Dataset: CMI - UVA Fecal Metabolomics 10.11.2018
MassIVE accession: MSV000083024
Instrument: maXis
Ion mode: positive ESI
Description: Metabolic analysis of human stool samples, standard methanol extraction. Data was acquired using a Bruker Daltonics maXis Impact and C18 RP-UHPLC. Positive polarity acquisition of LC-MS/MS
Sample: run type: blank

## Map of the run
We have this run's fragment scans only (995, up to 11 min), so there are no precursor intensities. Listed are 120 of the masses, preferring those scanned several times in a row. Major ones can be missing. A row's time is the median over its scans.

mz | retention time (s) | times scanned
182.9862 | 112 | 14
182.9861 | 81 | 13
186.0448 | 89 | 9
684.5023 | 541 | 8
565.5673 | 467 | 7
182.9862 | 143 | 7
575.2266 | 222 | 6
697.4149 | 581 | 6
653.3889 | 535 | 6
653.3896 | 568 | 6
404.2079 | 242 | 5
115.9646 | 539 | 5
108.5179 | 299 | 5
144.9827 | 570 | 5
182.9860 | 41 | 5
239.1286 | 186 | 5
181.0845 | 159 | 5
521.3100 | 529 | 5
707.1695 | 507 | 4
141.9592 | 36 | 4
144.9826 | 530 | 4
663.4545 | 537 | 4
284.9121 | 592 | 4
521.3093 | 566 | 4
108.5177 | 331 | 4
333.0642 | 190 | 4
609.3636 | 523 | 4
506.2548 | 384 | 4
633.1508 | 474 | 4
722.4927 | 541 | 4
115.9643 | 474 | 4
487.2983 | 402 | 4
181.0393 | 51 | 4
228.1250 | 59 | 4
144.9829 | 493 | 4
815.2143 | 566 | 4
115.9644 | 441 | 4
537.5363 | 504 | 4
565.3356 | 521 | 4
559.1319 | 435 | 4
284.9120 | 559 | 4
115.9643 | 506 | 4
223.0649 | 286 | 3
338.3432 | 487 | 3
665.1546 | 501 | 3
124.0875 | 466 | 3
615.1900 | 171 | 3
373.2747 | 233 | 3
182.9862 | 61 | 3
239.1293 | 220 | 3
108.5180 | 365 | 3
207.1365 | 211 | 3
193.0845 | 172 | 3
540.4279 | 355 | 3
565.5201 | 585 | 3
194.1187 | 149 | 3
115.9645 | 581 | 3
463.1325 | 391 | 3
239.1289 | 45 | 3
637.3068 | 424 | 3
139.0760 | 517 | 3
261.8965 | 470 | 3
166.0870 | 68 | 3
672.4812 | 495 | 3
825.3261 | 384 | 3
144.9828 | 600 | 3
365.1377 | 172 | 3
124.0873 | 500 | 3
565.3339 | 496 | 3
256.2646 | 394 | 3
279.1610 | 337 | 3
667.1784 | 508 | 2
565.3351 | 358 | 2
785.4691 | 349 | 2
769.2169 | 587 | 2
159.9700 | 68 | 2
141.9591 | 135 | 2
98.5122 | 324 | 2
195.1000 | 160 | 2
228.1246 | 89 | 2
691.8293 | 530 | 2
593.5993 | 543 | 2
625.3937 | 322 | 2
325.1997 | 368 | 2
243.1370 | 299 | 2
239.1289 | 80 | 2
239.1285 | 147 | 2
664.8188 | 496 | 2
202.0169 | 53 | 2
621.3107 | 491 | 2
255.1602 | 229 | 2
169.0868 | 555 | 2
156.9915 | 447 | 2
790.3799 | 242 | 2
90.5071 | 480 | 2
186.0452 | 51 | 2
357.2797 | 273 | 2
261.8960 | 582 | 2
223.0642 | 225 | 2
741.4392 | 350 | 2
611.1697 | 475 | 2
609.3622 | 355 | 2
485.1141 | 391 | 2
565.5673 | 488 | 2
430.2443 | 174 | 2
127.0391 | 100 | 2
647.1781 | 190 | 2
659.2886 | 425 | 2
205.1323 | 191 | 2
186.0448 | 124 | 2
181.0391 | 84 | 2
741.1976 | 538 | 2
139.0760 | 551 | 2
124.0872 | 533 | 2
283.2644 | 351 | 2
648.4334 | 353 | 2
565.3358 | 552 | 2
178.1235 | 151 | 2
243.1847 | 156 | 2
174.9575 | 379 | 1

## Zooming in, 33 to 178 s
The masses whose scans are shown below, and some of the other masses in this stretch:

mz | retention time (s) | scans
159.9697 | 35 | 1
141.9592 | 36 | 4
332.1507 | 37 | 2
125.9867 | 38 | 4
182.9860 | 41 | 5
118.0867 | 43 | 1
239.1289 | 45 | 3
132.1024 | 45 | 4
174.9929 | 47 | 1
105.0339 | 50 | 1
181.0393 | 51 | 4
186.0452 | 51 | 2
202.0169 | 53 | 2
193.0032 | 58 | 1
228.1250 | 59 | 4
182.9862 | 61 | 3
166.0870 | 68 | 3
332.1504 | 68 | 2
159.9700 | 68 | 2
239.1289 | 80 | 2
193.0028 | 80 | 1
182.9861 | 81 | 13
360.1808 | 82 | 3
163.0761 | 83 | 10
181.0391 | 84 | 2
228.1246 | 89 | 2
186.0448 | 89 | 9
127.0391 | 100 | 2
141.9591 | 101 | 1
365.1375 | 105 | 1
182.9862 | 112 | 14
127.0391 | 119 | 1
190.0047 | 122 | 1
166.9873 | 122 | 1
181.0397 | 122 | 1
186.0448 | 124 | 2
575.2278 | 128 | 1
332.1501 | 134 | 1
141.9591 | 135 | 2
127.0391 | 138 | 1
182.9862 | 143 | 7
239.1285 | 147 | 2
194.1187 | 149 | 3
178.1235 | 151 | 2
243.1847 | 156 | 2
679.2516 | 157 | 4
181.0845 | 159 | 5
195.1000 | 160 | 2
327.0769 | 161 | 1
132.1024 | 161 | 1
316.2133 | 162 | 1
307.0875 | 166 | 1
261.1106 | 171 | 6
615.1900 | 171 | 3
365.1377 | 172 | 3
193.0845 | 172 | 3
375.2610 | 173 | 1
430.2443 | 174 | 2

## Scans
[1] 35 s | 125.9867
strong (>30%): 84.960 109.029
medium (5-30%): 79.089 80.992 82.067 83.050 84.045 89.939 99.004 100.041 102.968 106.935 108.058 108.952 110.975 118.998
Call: Likely inorganic or metal-containing ion. Confidence 0.80.

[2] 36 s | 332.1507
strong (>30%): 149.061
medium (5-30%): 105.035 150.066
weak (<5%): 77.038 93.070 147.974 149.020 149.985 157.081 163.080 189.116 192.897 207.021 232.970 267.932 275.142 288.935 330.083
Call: Best structure, with high confidence: Diethylene glycol dibenzoate, O=C(OCCOCCOC(=O)c1ccccc1)c1ccccc1 (C18H18O5, [M+NH4]+). Confidence 0.97.
Ranked candidates for C18H18O5 [M+NH4]+: Diethylene glycol dibenzoate, O=C(OCCOCCOC(=O)c1ccccc1)c1ccccc1, p=0.97; other, p=0.03
Fragment ions: m/z 149.061 C9H9O2+; m/z 105.035 C7H5O+ benzoyl

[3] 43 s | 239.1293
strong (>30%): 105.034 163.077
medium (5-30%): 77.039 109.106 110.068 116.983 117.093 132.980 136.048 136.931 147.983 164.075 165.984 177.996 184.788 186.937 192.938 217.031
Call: C13H19O4+; most likely C13H18O4 as [M+H]+. No structure assigned. Confidence 0.78.
Ranked candidates for C13H18O4 [M+H]+: 1-(2-hydroxypropoxy)propan-2-yl benzoate, CC(O)COCC(C)OC(=O)c1ccccc1, p=0.32; 1-(1-hydroxypropan-2-yloxy)propan-2-yl benzoate, CC(CO)OCC(C)OC(=O)c1ccccc1, p=0.07; other, p=0.61
Fragment ions: m/z 163.077 C10H11O2+ loss of C3H8O2; m/z 105.034 C7H5O+; m/z 77.039 C6H5+

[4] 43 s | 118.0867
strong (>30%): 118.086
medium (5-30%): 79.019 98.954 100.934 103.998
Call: Best ion formula, uncertain: C5H12NO2+.

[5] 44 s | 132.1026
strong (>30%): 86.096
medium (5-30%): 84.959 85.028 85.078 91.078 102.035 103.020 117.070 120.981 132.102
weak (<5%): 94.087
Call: C6H14NO2+; most likely C6H13NO2 as [M+H]+. No structure assigned. Confidence 0.99.
Ranked candidates for C6H13NO2 [M+H]+: Isoleucine, CCC(C)C(N)C(=O)O, p=0.13; Leucine, CC(C)CC(N)C(=O)O, p=0.05; other, p=0.82
Fragment ions: m/z 132.102 precursor; m/z 86.096 C5H12N+ loss of CH2O2

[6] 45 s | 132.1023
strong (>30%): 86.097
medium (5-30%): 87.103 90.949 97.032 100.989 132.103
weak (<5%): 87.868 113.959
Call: Tentatively Leucine, CC(C)CC(N)C(=O)O or a related isomer (C6H13NO2, [M+H]+). This scan alone may not settle the call. Confidence 0.57.
Fragment ions: m/z 132.103 precursor; m/z 86.097 C5H12N+ loss of CH2O2

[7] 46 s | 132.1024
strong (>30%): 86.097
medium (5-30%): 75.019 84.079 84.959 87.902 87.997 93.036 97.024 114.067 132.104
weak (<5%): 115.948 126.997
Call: C6H14NO2+; most likely C6H13NO2 as [M+H]+. No structure assigned. Confidence 0.99.
Ranked candidates for C6H13NO2 [M+H]+: Leucine, CC(C)CC(N)C(=O)O, p=0.14; Isoleucine, CCC(C)C(N)C(=O)O, p=0.06; other, p=0.80
Fragment ions: m/z 132.104 precursor; m/z 86.097 C5H12N+ loss of CH2O2

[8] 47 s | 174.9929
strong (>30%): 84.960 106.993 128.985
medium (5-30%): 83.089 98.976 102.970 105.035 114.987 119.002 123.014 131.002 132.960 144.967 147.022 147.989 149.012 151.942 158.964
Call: Precursor loses CO2 to 131.002. Formula: undetermined. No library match.

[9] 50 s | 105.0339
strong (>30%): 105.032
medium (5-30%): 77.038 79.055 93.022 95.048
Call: C7H5O+; most likely C7H4O as [M+H]+. No structure assigned.

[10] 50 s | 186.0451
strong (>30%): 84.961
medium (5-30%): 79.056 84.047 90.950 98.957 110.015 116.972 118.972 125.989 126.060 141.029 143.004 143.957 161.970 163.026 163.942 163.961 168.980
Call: Formula: undetermined. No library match.

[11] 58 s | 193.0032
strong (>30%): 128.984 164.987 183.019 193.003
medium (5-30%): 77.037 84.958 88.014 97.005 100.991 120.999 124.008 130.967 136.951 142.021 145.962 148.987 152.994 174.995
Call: Possibly a dimer of the ion at 97.005. Formula: undetermined. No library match.

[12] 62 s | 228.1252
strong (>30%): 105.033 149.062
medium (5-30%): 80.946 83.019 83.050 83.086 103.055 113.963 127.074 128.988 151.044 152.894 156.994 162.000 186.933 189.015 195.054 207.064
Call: Ion formula C11H18NO4+; adduct and structure open. This scan alone may not settle the call. Much of the strong signal is not assigned to this ion.

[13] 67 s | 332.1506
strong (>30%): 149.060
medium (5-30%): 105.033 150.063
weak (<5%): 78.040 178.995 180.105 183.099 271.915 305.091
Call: Best structure, with high confidence: Diethylene glycol dibenzoate, O=C(OCCOCCOC(=O)c1ccccc1)c1ccccc1 (C18H18O5, [M+NH4]+). Confidence 0.97.
Ranked candidates for C18H18O5 [M+NH4]+: Diethylene glycol dibenzoate, O=C(OCCOCCOC(=O)c1ccccc1)c1ccccc1, p=0.97; other, p=0.03
Fragment ions: m/z 149.060 C9H9O2+; m/z 105.033 C7H5O+ benzoyl

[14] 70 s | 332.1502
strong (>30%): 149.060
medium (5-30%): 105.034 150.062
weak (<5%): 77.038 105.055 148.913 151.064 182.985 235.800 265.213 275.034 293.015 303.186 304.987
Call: Best structure, with high confidence: Diethylene glycol dibenzoate, O=C(OCCOCCOC(=O)c1ccccc1)c1ccccc1 (C18H18O5, [M+NH4]+). Confidence 0.97.
Ranked candidates for C18H18O5 [M+NH4]+: Diethylene glycol dibenzoate, O=C(OCCOCCOC(=O)c1ccccc1)c1ccccc1, p=0.97; other, p=0.03
Fragment ions: m/z 149.060 C9H9O2+; m/z 105.034 C7H5O+ benzoyl

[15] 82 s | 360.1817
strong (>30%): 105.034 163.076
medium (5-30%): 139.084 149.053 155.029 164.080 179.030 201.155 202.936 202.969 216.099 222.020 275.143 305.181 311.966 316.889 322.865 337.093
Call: Ion formula C20H26NO5+; adduct and structure open. Confidence 0.97.
Fragment ions: m/z 163.076 C10H11O2+; m/z 105.034 C7H5O+

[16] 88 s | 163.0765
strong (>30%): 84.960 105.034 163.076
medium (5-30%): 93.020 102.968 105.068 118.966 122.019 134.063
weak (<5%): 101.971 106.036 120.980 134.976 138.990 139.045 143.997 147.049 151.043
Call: Ion formula C10H11O2+; adduct and structure open. Confidence 0.99.
Ranked candidates for C10H12O3 [M+H-H2O]+: 2-hydroxypropyl benzoate, CC(O)COC(=O)c1ccccc1, p=0.06; 3-hydroxypropyl benzoate, O=C(OCCCO)c1ccccc1, p=0.04; other, p=0.90
Fragment ions: m/z 163.076 precursor; m/z 105.034 C7H5O+ loss of C3H6O

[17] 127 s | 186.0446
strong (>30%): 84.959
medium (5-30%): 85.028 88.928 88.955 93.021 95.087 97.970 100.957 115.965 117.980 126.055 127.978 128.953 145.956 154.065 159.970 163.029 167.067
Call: Formula: undetermined. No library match.

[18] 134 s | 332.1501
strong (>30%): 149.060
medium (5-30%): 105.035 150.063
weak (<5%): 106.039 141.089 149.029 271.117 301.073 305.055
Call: Best structure, with high confidence: Diethylene glycol dibenzoate, O=C(OCCOCCOC(=O)c1ccccc1)c1ccccc1 (C18H18O5, [M+NH4]+). Confidence 0.97. Likely class: Benzene and substituted derivatives.
Ranked candidates for C18H18O5 [M+NH4]+: Diethylene glycol dibenzoate, O=C(OCCOCCOC(=O)c1ccccc1)c1ccccc1, p=0.97; other, p=0.03
Fragment ions: m/z 149.060 C9H9O2+; m/z 105.035 C7H5O+ benzoyl

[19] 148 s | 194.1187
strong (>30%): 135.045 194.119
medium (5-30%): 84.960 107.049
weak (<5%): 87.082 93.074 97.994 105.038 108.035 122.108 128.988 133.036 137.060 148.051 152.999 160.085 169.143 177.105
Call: Ion formula C11H16NO2+; adduct and structure open. Confidence 0.97.
Fragment ions: m/z 194.119 precursor; m/z 137.060 C8H9O2+ loss of C3H7N; m/z 135.045 C8H7O2+ loss of C3H9N; m/z 107.049 C7H7O+ loss of C4H9NO

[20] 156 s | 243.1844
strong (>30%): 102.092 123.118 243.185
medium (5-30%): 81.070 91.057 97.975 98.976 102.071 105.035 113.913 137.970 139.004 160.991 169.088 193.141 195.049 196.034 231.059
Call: By mass alone: 123.118 C9H15+, 81.070 C6H9+. Formula: undetermined. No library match.

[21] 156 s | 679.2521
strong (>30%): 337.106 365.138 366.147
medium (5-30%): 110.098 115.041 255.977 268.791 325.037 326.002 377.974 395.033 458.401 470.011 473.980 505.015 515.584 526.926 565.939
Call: By mass alone: 110.098 C7H12N+. Formula: undetermined. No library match.

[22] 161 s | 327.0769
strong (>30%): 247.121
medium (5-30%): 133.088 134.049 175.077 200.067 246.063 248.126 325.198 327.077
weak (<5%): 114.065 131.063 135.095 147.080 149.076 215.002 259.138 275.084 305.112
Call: Precursor loses SO3 to 247.121. Candidate ion formulas, none certain: C12H15N4O5S+, score 0.14. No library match.

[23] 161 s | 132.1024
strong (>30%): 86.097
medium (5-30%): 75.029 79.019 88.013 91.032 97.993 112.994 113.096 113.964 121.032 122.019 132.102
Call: C6H14NO2+; most likely C6H13NO2 as [M+H]+. No structure assigned. Confidence 0.99.
Ranked candidates for C6H13NO2 [M+H]+: Leucine, CC(C)CC(N)C(=O)O, p=0.13; Isoleucine, CCC(C)C(N)C(=O)O, p=0.05; other, p=0.82
Fragment ions: m/z 132.102 precursor; m/z 86.097 C5H12N+ loss of CH2O2

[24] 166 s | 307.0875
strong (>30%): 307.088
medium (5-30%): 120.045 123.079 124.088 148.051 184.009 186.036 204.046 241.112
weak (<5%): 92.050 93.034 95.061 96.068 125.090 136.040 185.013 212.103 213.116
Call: Likely Cc1cc(C)nc(NS(=O)(=O)c2ccc(NC=O)cc2)n1 (C13H14N4O3S, [M+H]+). Confidence 0.71.
Ranked candidates for C13H14N4O3S [M+H]+: Cc1cc(C)nc(NS(=O)(=O)c2ccc(NC=O)cc2)n1, p=0.71; other, p=0.29
Fragment ions: m/z 307.088 precursor; m/z 204.046 C9H8N4S+•; m/z 186.036 C11H8NS+; m/z 148.051 C7H6N3O+; m/z 136.040 C7H6NO2+; m/z 124.088 C6H10N3+; m/z 120.045 C7H6NO+; m/z 95.061 C5H7N2+; m/z 93.034 C6H5O+; m/z 92.050 C6H6N+

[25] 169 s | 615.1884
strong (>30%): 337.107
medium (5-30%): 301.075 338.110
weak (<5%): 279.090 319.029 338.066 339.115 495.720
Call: Candidate ion formulas, none certain: C34H31O11+, score 0.35. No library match.

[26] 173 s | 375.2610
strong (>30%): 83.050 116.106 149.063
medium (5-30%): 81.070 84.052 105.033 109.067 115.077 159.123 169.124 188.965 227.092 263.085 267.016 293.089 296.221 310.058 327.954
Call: By mass alone: 115.077 C6H11O2+, 81.070 C6H9+. Formula: undetermined. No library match.

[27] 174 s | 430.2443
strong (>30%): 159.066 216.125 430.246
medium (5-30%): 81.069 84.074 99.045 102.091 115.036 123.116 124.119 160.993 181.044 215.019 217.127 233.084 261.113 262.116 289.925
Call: Likely COC(=O)CCC(=O)OCCN1C(C)(C)CC(OC(=O)CCC(=O)OC)CC1(C)C (C21H35NO8, [M+H]+). Confidence 0.73.
Ranked candidates for C21H35NO8 [M+H]+: COC(=O)CCC(=O)OCCN1C(C)(C)CC(OC(=O)CCC(=O)OC)CC1(C)C, p=0.73; other, p=0.27
Fragment ions: m/z 430.246 precursor; m/z 216.125 C10H18NO4+; m/z 215.019 C8H7O7+; m/z 159.066 C7H11O4+; m/z 102.091 C5H12NO+; m/z 99.045 C5H7O2+; m/z 81.069 C6H9+

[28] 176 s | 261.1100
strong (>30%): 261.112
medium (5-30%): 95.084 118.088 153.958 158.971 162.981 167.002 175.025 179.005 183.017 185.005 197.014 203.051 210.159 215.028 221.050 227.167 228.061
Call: Best ion formula, uncertain: C13H18NaO4+. Another ion of the same compound would help confirm this.

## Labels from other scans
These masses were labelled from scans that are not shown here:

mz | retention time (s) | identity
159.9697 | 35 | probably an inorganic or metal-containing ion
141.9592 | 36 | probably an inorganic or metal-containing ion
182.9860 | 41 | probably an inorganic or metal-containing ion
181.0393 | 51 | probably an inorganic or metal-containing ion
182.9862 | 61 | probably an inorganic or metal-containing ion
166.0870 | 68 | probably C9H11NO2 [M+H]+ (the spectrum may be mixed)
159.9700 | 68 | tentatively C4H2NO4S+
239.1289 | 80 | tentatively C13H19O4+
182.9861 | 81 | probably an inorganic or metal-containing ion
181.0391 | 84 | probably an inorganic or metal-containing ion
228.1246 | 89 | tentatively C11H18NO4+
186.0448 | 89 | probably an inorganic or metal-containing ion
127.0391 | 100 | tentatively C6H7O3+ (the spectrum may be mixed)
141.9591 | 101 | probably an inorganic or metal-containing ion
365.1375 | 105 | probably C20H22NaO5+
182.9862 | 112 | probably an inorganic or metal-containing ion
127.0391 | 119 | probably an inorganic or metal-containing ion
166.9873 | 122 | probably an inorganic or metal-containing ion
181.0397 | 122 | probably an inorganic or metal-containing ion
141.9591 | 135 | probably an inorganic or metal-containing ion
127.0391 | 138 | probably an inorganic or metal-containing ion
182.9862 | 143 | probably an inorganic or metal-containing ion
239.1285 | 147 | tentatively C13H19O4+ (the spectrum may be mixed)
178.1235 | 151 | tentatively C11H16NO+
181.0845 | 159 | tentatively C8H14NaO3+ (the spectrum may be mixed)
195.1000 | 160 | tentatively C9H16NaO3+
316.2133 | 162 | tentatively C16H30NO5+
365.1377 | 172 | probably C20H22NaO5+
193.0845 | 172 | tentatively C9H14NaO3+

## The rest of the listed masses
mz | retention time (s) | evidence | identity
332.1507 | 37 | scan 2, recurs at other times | Diethylene glycol dibenzoate, C18H18O5 [M+NH4]+, usually a lab contaminant (perhaps background, or a peak's tail)
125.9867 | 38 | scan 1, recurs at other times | probably an inorganic or metal-containing ion (perhaps background, or a peak's tail)
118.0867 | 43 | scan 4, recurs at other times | tentatively C5H12NO2+ (perhaps background, or a peak's tail)
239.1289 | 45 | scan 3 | probably C13H18O4 [M+H]+
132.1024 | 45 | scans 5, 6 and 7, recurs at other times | tentatively Leucine or an isomer, C6H13NO2 [M+H]+ (perhaps background, or a peak's tail)
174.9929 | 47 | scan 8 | no label
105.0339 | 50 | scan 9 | probably C7H4O [M+H]+
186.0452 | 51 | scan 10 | no label
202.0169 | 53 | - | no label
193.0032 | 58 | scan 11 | no label
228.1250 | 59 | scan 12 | probably C11H18NO4+ (the spectrum may be mixed)
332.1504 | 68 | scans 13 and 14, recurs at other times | Diethylene glycol dibenzoate, C18H18O5 [M+NH4]+, usually a lab contaminant (perhaps background, or a peak's tail)
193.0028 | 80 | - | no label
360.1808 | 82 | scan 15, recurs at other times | C20H26NO5+ (perhaps background, or a peak's tail)
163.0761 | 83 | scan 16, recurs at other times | C10H11O2+ (perhaps background, or a peak's tail)
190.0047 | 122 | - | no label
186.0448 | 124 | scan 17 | no label
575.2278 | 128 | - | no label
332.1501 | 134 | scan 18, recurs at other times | Diethylene glycol dibenzoate, C18H18O5 [M+NH4]+, usually a lab contaminant (perhaps background, or a peak's tail)
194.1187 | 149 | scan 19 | C11H16NO2+
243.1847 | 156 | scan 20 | no label
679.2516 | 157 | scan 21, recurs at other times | no label (perhaps background, or a peak's tail)
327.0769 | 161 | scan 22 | no label
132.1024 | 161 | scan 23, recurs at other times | probably C6H13NO2 [M+H]+ (perhaps background, or a peak's tail)
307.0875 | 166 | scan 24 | likely Cc1cc(C)nc(NS(=O)(=O)c2ccc(NC=O)cc2)n1, C13H14N4O3S [M+H]+
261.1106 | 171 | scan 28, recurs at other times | tentatively C13H18NaO4+ (perhaps background, or a peak's tail)
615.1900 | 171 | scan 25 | no label
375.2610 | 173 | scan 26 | no label
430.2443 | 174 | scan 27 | likely COC(=O)CCC(=O)OCCN1C(C)(C)CC(OC(=O)CCC(=O)OC)CC1(C)C, C21H35NO8 [M+H]+, usually a lab contaminant